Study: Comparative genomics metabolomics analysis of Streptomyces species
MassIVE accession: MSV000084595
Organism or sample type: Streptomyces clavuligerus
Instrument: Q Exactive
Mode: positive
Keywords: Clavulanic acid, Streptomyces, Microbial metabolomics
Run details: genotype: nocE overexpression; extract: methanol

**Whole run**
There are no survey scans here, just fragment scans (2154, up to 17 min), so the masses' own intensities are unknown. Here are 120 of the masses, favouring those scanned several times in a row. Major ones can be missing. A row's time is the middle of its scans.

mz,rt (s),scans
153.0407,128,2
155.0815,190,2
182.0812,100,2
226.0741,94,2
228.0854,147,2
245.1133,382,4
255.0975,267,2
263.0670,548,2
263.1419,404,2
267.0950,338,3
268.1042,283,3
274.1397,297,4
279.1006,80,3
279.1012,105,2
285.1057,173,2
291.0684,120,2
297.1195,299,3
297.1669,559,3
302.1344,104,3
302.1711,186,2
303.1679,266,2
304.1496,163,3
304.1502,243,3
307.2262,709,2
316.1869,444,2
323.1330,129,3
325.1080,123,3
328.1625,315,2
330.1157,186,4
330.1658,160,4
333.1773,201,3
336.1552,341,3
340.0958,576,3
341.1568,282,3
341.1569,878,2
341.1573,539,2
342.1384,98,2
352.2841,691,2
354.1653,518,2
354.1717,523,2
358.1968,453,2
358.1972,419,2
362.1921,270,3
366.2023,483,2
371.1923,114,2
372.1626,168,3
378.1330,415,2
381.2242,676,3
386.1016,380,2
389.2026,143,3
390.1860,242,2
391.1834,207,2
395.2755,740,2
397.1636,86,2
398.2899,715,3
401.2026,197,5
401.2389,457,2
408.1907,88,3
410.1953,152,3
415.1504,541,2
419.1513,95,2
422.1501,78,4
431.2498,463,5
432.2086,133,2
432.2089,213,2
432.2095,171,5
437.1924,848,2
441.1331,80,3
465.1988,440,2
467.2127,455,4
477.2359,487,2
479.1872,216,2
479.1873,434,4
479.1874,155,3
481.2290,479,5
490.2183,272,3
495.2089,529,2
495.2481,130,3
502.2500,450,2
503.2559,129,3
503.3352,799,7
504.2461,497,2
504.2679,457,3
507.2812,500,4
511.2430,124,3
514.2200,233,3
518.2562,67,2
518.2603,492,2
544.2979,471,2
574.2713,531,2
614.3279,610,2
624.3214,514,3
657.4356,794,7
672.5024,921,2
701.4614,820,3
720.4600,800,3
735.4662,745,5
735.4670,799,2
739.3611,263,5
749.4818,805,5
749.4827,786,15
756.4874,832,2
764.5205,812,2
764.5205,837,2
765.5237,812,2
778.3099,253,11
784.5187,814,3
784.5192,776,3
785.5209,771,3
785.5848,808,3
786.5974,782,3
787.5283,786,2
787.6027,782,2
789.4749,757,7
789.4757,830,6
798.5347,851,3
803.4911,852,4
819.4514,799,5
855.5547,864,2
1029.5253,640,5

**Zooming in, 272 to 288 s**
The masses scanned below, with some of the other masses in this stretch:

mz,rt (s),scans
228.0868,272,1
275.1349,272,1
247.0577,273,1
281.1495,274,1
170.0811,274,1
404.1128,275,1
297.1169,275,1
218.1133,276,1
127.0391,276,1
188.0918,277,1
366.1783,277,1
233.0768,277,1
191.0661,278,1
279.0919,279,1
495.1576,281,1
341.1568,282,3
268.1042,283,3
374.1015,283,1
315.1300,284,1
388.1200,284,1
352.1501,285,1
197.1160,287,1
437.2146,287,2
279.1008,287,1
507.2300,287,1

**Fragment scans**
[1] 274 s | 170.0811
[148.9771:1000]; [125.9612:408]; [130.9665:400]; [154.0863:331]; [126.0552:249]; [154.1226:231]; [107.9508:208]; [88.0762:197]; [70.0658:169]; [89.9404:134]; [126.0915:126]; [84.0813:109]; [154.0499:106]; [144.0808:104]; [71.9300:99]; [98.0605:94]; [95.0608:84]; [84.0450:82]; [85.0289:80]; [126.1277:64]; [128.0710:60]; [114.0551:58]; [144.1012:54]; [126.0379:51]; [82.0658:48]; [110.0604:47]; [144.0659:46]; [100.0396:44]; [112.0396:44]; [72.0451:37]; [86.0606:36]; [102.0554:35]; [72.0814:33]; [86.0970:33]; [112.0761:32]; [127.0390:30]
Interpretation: Tentative composition C8H12NO3+. Much of the strong signal is not assigned to this ion.

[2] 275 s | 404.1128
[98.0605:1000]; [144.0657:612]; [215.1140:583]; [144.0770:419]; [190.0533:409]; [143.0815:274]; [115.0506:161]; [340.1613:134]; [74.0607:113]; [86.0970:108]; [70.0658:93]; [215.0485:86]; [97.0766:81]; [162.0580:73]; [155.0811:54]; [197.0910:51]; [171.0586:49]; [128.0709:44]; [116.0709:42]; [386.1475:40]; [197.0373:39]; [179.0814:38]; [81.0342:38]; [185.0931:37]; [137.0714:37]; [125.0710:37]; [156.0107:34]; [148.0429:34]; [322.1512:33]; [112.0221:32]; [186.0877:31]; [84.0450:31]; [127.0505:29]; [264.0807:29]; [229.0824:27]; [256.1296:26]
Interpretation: Tentatively COC1(NC(=O)CCCC(N)C(=O)O)C(=O)N2C(C(=O)O)=C(CO)CSC21 or a related isomer (C15H21N3O8S, [M+H]+).
Annotated peaks:
- m/z 215.0485 C8H11N2O3S+
- m/z 190.0533 C7H12NO3S+
- m/z 171.0586 C7H11N2OS+
- m/z 162.0580 C6H12NO2S+
- m/z 155.0811 C7H11N2O2+
- m/z 144.0770 C5H10N3O2+
- m/z 144.0657 C6H10NO3+
- m/z 143.0815 C6H11N2O2+
- m/z 128.0709 C6H10NO2+
- m/z 116.0709 C5H10NO2+
- m/z 115.0506 C4H7N2O2+
- m/z 98.0605 C5H8NO+
- m/z 97.0766 C5H9N2+
- m/z 86.0970 C5H12N+
- m/z 74.0607 C3H8NO+
- m/z 70.0658 C4H8N+
Ranked candidates for C15H21N3O8S [M+H]+:
- COC1(NC(=O)CCCC(N)C(=O)O)C(=O)N2C(C(=O)O)=C(CO)CSC21: 0.44
- none of these: 0.56

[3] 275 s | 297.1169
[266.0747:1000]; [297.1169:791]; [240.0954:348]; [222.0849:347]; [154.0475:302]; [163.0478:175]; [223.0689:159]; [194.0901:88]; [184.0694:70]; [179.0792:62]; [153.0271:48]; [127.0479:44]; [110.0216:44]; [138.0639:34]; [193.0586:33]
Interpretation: Tentative composition C10H18N4NaO5+.
Annotated peaks:
- m/z 297.1169 C10H18N4NaO5+ precursor
- m/z 266.0747 C9H13N3NaO5+
- m/z 240.0954 C8H15N3NaO4+
- m/z 223.0689 C8H12N2NaO4+
- m/z 222.0849 C8H13N3NaO3+
- m/z 194.0901 C7H13N3NaO2+
- m/z 184.0694 C5H11N3NaO3+
- m/z 179.0792 C7H12N2NaO2+
- m/z 163.0478 C6H8N2NaO2+
- m/z 154.0475 C5H9NNaO3+
- m/z 153.0271 C4H6N2NaO3+
- m/z 127.0479 C3H8N2NaO2+
- m/z 110.0216 C3H5NNaO2+
Ranked candidates for C10H18N4O5 [M+Na]+:
- CNC(=O)NCC(NC(=O)CCNC(C)=O)C(=O)O (in silico): 0.13
- none of these: 0.87

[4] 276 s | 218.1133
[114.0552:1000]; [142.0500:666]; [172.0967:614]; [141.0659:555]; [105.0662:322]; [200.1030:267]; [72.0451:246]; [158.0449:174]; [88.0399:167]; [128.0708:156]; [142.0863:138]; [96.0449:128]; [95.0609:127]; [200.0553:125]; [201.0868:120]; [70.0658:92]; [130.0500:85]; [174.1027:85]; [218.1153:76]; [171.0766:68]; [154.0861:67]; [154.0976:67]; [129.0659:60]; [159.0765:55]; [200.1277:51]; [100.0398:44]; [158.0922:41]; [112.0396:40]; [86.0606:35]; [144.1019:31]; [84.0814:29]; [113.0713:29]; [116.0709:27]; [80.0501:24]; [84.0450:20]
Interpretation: Ion C8H16N3O4+, likely [M+H]+ of C8H15N3O4; structure open.
Annotated peaks:
- m/z 218.1153 C8H16N3O4+ precursor
- m/z 201.0868 C8H13N2O4+
- m/z 200.1030 C8H14N3O3+
- m/z 171.0766 C7H11N2O3+
- m/z 159.0765 C6H11N2O3+
- m/z 158.0922 C6H12N3O2+
- m/z 158.0449 C6H8NO4+
- m/z 154.0976 C7H12N3O+
- m/z 142.0863 C7H12NO2+
- m/z 142.0500 C6H8NO3+
- m/z 141.0659 C6H9N2O2+
- m/z 130.0500 C5H8NO3+
- m/z 129.0659 C5H9N2O2+
- m/z 128.0708 C6H10NO2+
- m/z 114.0552 C5H8NO2+
- m/z 105.0662 C3H9N2O2+
- m/z 100.0398 C4H6NO2+
- m/z 96.0449 C5H6NO+
- m/z 95.0609 C5H7N2+
- m/z 88.0399 C3H6NO2+
- m/z 72.0451 C3H6NO+
- m/z 70.0658 C4H8N+

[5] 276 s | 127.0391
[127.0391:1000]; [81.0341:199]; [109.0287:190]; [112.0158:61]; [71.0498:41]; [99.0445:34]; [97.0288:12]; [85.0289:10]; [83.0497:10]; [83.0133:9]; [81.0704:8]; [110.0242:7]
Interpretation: Composition C6H7O3+; not identified further.
Annotated peaks:
- m/z 127.0391 C6H7O3+ precursor
- m/z 112.0158 C5H4O3+•
- m/z 109.0287 C6H5O2+
- m/z 99.0445 C5H7O2+
- m/z 97.0288 C5H5O2+
- m/z 85.0289 C4H5O2+
- m/z 83.0497 C5H7O+
- m/z 83.0133 C4H3O2+
- m/z 81.0341 C5H5O+
- m/z 71.0498 C4H7O+

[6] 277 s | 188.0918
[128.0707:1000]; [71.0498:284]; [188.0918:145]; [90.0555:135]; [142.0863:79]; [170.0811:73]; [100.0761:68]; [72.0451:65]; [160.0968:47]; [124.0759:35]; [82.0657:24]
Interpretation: Composition C8H14NO4+; not identified further.
Annotated peaks:
- m/z 188.0918 C8H14NO4+ precursor
- m/z 170.0811 C8H12NO3+
- m/z 160.0968 C7H14NO3+
- m/z 142.0863 C7H12NO2+
- m/z 128.0707 C6H10NO2+
- m/z 100.0761 C5H10NO+
- m/z 90.0555 C3H8NO2+
- m/z 72.0451 C3H6NO+
- m/z 71.0498 C4H7O+

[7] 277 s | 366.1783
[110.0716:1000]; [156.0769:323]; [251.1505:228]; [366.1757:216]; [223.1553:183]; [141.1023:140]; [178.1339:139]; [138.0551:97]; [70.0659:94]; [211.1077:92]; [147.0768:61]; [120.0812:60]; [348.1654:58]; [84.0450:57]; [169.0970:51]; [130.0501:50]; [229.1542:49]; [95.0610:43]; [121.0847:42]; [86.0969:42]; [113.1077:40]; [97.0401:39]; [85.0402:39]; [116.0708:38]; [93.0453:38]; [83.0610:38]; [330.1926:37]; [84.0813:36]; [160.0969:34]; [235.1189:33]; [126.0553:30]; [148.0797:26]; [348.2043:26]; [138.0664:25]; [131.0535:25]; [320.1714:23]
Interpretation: Formula candidates: C16H24N5O5+ 0.35; C14H29N3O6P+ 0.22. Low-mass fragments fit 156.0769 C6H10N3O2+, 147.0768 C5H11N2O3+, 141.1023 C7H13N2O+, 138.0551 C7H8NO2+, 130.0501 C5H8NO3+, 120.0812 C8H10N+, 110.0716 C5H8N3+, 84.0450 C4H6NO+. Possible markers: 110.0716 (histidine immonium).

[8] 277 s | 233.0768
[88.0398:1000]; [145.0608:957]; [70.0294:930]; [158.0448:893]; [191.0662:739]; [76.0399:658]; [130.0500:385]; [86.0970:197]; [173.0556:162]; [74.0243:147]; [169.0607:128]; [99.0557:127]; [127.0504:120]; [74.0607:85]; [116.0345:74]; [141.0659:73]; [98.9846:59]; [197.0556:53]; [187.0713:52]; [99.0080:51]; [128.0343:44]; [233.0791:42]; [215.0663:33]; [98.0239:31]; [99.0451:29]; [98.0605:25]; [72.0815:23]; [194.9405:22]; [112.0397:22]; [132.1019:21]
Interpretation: Ion C8H13N2O6+, likely [M+H]+ of C8H12N2O6; structure open. Class: Carboxylic acids and derivatives.
Annotated peaks:
- m/z 233.0791 C8H13N2O6+ precursor
- m/z 197.0556 C8H9N2O4+
- m/z 191.0662 C6H11N2O5+
- m/z 187.0713 C7H11N2O4+
- m/z 173.0556 C6H9N2O4+
- m/z 169.0607 C7H9N2O3+
- m/z 158.0448 C6H8NO4+
- m/z 145.0608 C5H9N2O3+
- m/z 141.0659 C6H9N2O2+
- m/z 130.0500 C5H8NO3+
- m/z 128.0343 C5H6NO3+
- m/z 127.0504 C5H7N2O2+
- m/z 116.0345 C4H6NO3+
- m/z 99.0557 C4H7N2O+
- m/z 99.0080 C4H3O3+
- m/z 88.0398 C3H6NO2+
- m/z 86.0970 C5H12N+
- m/z 76.0399 C2H6NO2+
- m/z 74.0607 C3H8NO+
- m/z 74.0243 C2H4NO2+
- m/z 70.0294 C3H4NO+
Ranked candidates for C8H12N2O6 [M+H]+:
- 3-acetamido-4-(carboxymethylamino)-4-oxobutanoic acid, CC(=O)NC(CC(=O)O)C(=O)NCC(=O)O: 0.20
- CC(=O)NC(CC(=O)NCC(=O)O)C(=O)O (in silico): 0.11
- none of these: 0.69

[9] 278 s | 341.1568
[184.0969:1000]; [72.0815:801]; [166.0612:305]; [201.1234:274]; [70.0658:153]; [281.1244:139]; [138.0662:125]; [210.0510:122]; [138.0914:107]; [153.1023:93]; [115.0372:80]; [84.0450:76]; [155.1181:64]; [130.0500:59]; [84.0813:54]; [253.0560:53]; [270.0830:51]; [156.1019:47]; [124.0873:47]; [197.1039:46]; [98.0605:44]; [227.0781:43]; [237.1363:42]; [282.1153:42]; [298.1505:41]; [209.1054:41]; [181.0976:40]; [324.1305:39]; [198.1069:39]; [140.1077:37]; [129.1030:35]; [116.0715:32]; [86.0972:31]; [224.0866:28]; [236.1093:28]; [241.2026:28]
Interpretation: Formula candidates: C13H21N6O5+ 0.58. Top candidate: [M+H]+ of C13H20N6O5. If C13H21N6O5+: fragment formulas: 281.1244 C12H17N4O4+, 270.0830 C9H12N5O5+, 227.0781 C8H11N4O4+, 210.0510 C8H8N3O4+, 201.1234 C9H17N2O3+, 197.1039 C8H13N4O2+, 184.0969 C9H14NO3+, 166.0612 C7H8N3O2+, 156.1019 C8H14NO2+, 155.1181 C8H15N2O+, 153.1023 C8H13N2O+, 138.0914 C8H12NO+, 138.0662 C6H8N3O+, 130.0500 C5H8NO3+, 124.0873 C6H10N3+, 98.0605 C5H8NO+, 84.0813 C5H10N+, 84.0450 C4H6NO+, 72.0815 C4H10N+, 70.0658 C4H8N+.

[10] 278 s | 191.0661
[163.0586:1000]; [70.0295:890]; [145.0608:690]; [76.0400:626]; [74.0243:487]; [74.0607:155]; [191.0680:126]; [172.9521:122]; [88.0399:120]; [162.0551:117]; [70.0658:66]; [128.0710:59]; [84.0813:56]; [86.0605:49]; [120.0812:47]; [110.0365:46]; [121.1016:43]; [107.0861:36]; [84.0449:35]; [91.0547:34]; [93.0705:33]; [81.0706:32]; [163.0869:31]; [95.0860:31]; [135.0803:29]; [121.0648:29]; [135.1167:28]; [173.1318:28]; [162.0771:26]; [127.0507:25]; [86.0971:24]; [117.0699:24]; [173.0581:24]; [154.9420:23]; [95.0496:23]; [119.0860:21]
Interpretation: Composition C6H11N2O5+; not identified further. Possibly formed in the source.
Annotated peaks:
- m/z 191.0680 C6H11N2O5+ precursor
- m/z 145.0608 C5H9N2O3+
- m/z 88.0399 C3H6NO2+
- m/z 86.0605 C4H8NO+
- m/z 84.0813 C5H10N+
- m/z 76.0400 C2H6NO2+
- m/z 74.0607 C3H8NO+
- m/z 74.0243 C2H4NO2+
- m/z 70.0658 C4H8N+
- m/z 70.0295 C3H4NO+

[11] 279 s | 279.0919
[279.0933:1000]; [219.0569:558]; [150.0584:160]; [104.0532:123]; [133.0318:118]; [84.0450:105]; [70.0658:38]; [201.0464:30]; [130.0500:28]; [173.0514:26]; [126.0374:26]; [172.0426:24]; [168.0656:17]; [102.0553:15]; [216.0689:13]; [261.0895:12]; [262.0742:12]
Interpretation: Low-mass fragments fit 84.0450 C4H6NO+, 70.0658 C4H8N+. Possible markers: 84.0450 (glutamate or glutamine fragment).

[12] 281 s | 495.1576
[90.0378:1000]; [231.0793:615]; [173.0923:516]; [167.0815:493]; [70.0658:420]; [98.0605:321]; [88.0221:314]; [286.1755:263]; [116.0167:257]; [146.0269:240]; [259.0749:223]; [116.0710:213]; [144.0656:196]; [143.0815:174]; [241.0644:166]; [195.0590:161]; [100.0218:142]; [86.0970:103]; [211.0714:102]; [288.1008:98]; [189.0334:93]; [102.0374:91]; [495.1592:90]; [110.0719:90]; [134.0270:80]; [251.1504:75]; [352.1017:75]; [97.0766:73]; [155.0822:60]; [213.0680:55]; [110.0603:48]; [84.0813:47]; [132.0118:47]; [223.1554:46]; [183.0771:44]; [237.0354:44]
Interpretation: Low-mass fragments fit 173.0923 C7H13N2O3+, 167.0815 C8H11N2O2+, 155.0822 C7H11N2O2+, 144.0656 C6H10NO3+, 143.0815 C6H11N2O2+, 116.0710 C5H10NO2+, 110.0719 C5H8N3+, 98.0605 C5H8NO+, 97.0766 C5H9N2+, 86.0970 C5H12N+, 70.0658 C4H8N+. Possible markers: 70.0658 (proline immonium).

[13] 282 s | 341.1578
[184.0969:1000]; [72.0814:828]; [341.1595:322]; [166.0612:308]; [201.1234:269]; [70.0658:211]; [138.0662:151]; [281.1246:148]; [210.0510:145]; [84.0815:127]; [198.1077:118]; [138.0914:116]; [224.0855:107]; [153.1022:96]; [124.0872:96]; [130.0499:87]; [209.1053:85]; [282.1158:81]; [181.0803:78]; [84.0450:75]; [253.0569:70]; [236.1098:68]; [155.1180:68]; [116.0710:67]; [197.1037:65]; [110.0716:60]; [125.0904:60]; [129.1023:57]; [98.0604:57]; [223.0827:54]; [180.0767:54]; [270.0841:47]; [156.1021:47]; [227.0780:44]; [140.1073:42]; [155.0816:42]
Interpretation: Formula candidates: C13H21N6O5+ 0.24. Low-mass fragments fit 155.1180 C8H15N2O+, 153.1022 C8H13N2O+, 138.0914 C8H12NO+, 138.0662 C6H8N3O+, 130.0499 C5H8NO3+, 129.1023 C6H13N2O+, 124.0872 C6H10N3+, 116.0710 C5H10NO2+, 110.0716 C5H8N3+, 98.0604 C5H8NO+, 84.0815 C5H10N+, 84.0450 C4H6NO+, 72.0814 C4H10N+, 70.0658 C4H8N+. Possible markers: 70.0658 (proline immonium).

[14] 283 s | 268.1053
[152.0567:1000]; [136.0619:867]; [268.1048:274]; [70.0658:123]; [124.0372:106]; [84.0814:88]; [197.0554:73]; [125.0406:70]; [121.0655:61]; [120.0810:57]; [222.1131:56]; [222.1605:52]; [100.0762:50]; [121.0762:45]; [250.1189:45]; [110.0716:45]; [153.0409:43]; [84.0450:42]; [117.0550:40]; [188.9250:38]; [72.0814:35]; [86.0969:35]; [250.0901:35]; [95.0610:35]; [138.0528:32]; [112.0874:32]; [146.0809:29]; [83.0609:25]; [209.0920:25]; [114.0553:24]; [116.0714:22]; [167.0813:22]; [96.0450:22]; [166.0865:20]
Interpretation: Ion C10H14N5O4+, likely [M+H]+ of C10H13N5O4; structure open. Class: Purine nucleosides.
Annotated peaks:
- m/z 268.1048 C10H14N5O4+ precursor
- m/z 197.0554 C8H9N2O4+
- m/z 153.0409 C5H5N4O2+
- m/z 152.0567 C5H6N5O+
- m/z 136.0619 C5H6N5+
- m/z 121.0762 C7H9N2+
- m/z 120.0810 C8H10N+
- m/z 117.0550 C5H9O3+
- m/z 110.0716 C5H8N3+
- m/z 100.0762 C5H10NO+
- m/z 84.0814 C5H10N+
- m/z 84.0450 C4H6NO+
- m/z 70.0658 C4H8N+
Ranked candidates for C10H13N5O4 [M+H]+:
- 2'-Deoxyguanosine, N=c1nc(O)c2ncn(C3CC(O)C(CO)O3)c2[nH]1: 0.20
- O=c1[nH]c(NC2CC(O)C(CO)O2)nc2nc[nH]c12: 0.04
- none of these: 0.76

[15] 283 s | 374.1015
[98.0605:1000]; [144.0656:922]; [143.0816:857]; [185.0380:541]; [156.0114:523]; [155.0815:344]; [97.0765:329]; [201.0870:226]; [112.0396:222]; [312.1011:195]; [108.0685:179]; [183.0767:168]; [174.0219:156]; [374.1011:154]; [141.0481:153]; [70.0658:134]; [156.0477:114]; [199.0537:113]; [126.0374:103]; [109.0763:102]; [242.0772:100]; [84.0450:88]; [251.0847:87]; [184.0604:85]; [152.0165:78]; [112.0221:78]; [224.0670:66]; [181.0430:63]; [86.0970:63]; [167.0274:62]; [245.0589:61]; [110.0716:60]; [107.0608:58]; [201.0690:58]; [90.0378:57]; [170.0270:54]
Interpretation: Tentatively Deacetylcephalosporin C, NC(CCCC(=O)NC1C(=O)N2C(C(=O)O)=C(CO)CSC12)C(=O)O or a related isomer (C14H19N3O7S, [M+H]+). Class: Lactams.
Annotated peaks:
- m/z 374.1011 C14H20N3O7S+ precursor
- m/z 312.1011 C13H18N3O4S+
- m/z 251.0847 C12H15N2O2S+
- m/z 245.0589 C9H13N2O4S+
- m/z 242.0772 C9H12N3O5+
- m/z 224.0670 C9H10N3O4+
- m/z 201.0870 C8H13N2O4+
- m/z 201.0690 C8H13N2O2S+
- m/z 199.0537 C8H11N2O2S+
- m/z 185.0380 C7H9N2O2S+
- m/z 184.0604 C8H10NO4+
- m/z 183.0767 C8H11N2O3+
- m/z 181.0430 C8H9N2OS+
- m/z 174.0219 C6H8NO3S+
- m/z 170.0270 C7H8NO2S+
- m/z 167.0274 C7H7N2OS+
- m/z 156.0477 C7H10NOS+
- m/z 156.0114 C6H6NO2S+
- m/z 155.0815 C7H11N2O2+
- m/z 152.0165 C7H6NOS+
- m/z 144.0656 C6H10NO3+
- m/z 143.0816 C6H11N2O2+
- m/z 141.0481 C6H9N2S+
- m/z 126.0374 C6H8NS+
- m/z 112.0396 C5H6NO2+
- m/z 112.0221 C5H6NS+
- m/z 110.0716 C5H8N3+
- m/z 109.0763 C6H9N2+
- m/z 108.0685 C6H8N2+•
- m/z 107.0608 C6H7N2+
- m/z 98.0605 C5H8NO+
- m/z 97.0765 C5H9N2+
- m/z 90.0378 C3H8NS+
- m/z 86.0970 C5H12N+
- m/z 84.0450 C4H6NO+
- m/z 70.0658 C4H8N+
Ranked candidates for C14H19N3O7S [M+H]+:
- Deacetylcephalosporin C, NC(CCCC(=O)NC1C(=O)N2C(C(=O)O)=C(CO)CSC12)C(=O)O: 0.28
- C=C1CSC(C(NC(=O)CCCC(N)C(=O)O)C(=O)O)N=C1C(=O)O: 0.04
- none of these: 0.68

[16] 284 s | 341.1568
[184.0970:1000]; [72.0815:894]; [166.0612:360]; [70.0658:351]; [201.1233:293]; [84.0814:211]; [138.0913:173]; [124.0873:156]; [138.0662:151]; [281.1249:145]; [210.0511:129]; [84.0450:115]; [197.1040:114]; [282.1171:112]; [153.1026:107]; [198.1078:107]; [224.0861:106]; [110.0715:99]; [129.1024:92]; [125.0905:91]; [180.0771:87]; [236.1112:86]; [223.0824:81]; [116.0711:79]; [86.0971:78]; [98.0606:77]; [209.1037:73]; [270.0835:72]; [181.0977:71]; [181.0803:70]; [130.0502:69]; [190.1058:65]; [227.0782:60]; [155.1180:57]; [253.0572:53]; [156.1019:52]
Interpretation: Low-mass fragments fit 156.1019 C8H14NO2+, 155.1180 C8H15N2O+, 153.1026 C8H13N2O+, 138.0913 C8H12NO+, 138.0662 C6H8N3O+, 130.0502 C5H8NO3+, 129.1024 C6H13N2O+, 124.0873 C6H10N3+, 116.0711 C5H10NO2+, 110.0715 C5H8N3+, 98.0606 C5H8NO+, 86.0971 C5H12N+, 84.0814 C5H10N+, 84.0450 C4H6NO+, 72.0815 C4H10N+, 70.0658 C4H8N+. Possible markers: 84.0814 (lysine or pipecolate immonium), 70.0658 (proline immonium).

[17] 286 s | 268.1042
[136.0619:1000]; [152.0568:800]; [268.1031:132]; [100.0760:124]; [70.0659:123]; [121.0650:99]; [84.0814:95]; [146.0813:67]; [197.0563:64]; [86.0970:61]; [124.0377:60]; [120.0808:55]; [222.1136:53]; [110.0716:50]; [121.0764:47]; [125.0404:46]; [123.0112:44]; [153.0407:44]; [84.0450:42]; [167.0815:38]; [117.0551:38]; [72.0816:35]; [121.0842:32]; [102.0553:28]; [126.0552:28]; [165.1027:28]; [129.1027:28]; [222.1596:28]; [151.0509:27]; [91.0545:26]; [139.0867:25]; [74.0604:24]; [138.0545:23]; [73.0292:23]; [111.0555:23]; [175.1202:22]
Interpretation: Ion C10H14N5O4+, likely [M+H]+ of C10H13N5O4; structure open. Class: Purine nucleosides.
Annotated peaks:
- m/z 268.1031 C10H14N5O4+ precursor
- m/z 197.0563 C8H9N2O4+
- m/z 153.0407 C5H5N4O2+
- m/z 152.0568 C5H6N5O+
- m/z 146.0813 C6H12NO3+
- m/z 136.0619 C5H6N5+
- m/z 121.0764 C7H9N2+
- m/z 120.0808 C8H10N+
- m/z 110.0716 C5H8N3+
- m/z 100.0760 C5H10NO+
- m/z 84.0814 C5H10N+
- m/z 84.0450 C4H6NO+
- m/z 70.0659 C4H8N+
Ranked candidates for C10H13N5O4 [M+H]+:
- 2'-Deoxyguanosine, N=c1nc(O)c2ncn(C3CC(O)C(CO)O3)c2[nH]1: 0.20
- O=c1[nH]c(NC2CC(O)C(CO)O2)nc2nc[nH]c12: 0.04
- none of these: 0.76

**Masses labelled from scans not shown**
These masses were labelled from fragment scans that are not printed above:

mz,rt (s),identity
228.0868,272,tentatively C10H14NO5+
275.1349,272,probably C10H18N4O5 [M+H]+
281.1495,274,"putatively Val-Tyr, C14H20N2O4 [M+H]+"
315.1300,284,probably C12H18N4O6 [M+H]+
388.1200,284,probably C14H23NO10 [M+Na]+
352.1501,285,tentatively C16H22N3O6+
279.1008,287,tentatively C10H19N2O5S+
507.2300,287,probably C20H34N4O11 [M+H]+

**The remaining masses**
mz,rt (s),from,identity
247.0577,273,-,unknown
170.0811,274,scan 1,tentatively C8H12NO3+ (the spectrum may be mixed)
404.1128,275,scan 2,"tentatively COC1(NC(=O)CCCC(N)C(=O)O)C(=O)N2C(C(=O)O)=C(CO)CSC21 or an isomer, C15H21N3O8S [M+H]+"
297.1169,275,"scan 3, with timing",probably [M+Na]+ of the molecule that gives 275.1349 (C10H18N4O5)
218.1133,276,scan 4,probably C8H15N3O4 [M+H]+
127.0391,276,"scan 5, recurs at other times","C6H7O3+ (perhaps background, or a peak's tail)"
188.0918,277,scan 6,C8H14NO4+
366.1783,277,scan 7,unknown
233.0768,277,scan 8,probably C8H12N2O6 [M+H]+
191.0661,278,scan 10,C6H11N2O5+
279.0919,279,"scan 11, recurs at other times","unknown (perhaps background, or a peak's tail)"
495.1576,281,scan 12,unknown
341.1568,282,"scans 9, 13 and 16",unknown
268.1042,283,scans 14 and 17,probably C10H13N5O4 [M+H]+
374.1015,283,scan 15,"tentatively Deacetylcephalosporin C or an isomer, C14H19N3O7S [M+H]+"
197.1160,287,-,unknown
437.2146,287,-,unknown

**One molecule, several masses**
- At 272 s, 2 masses probably come from one molecule, C10H18N4O5: 275.1349 [M+H]+ and 297.1169 [M+Na]+.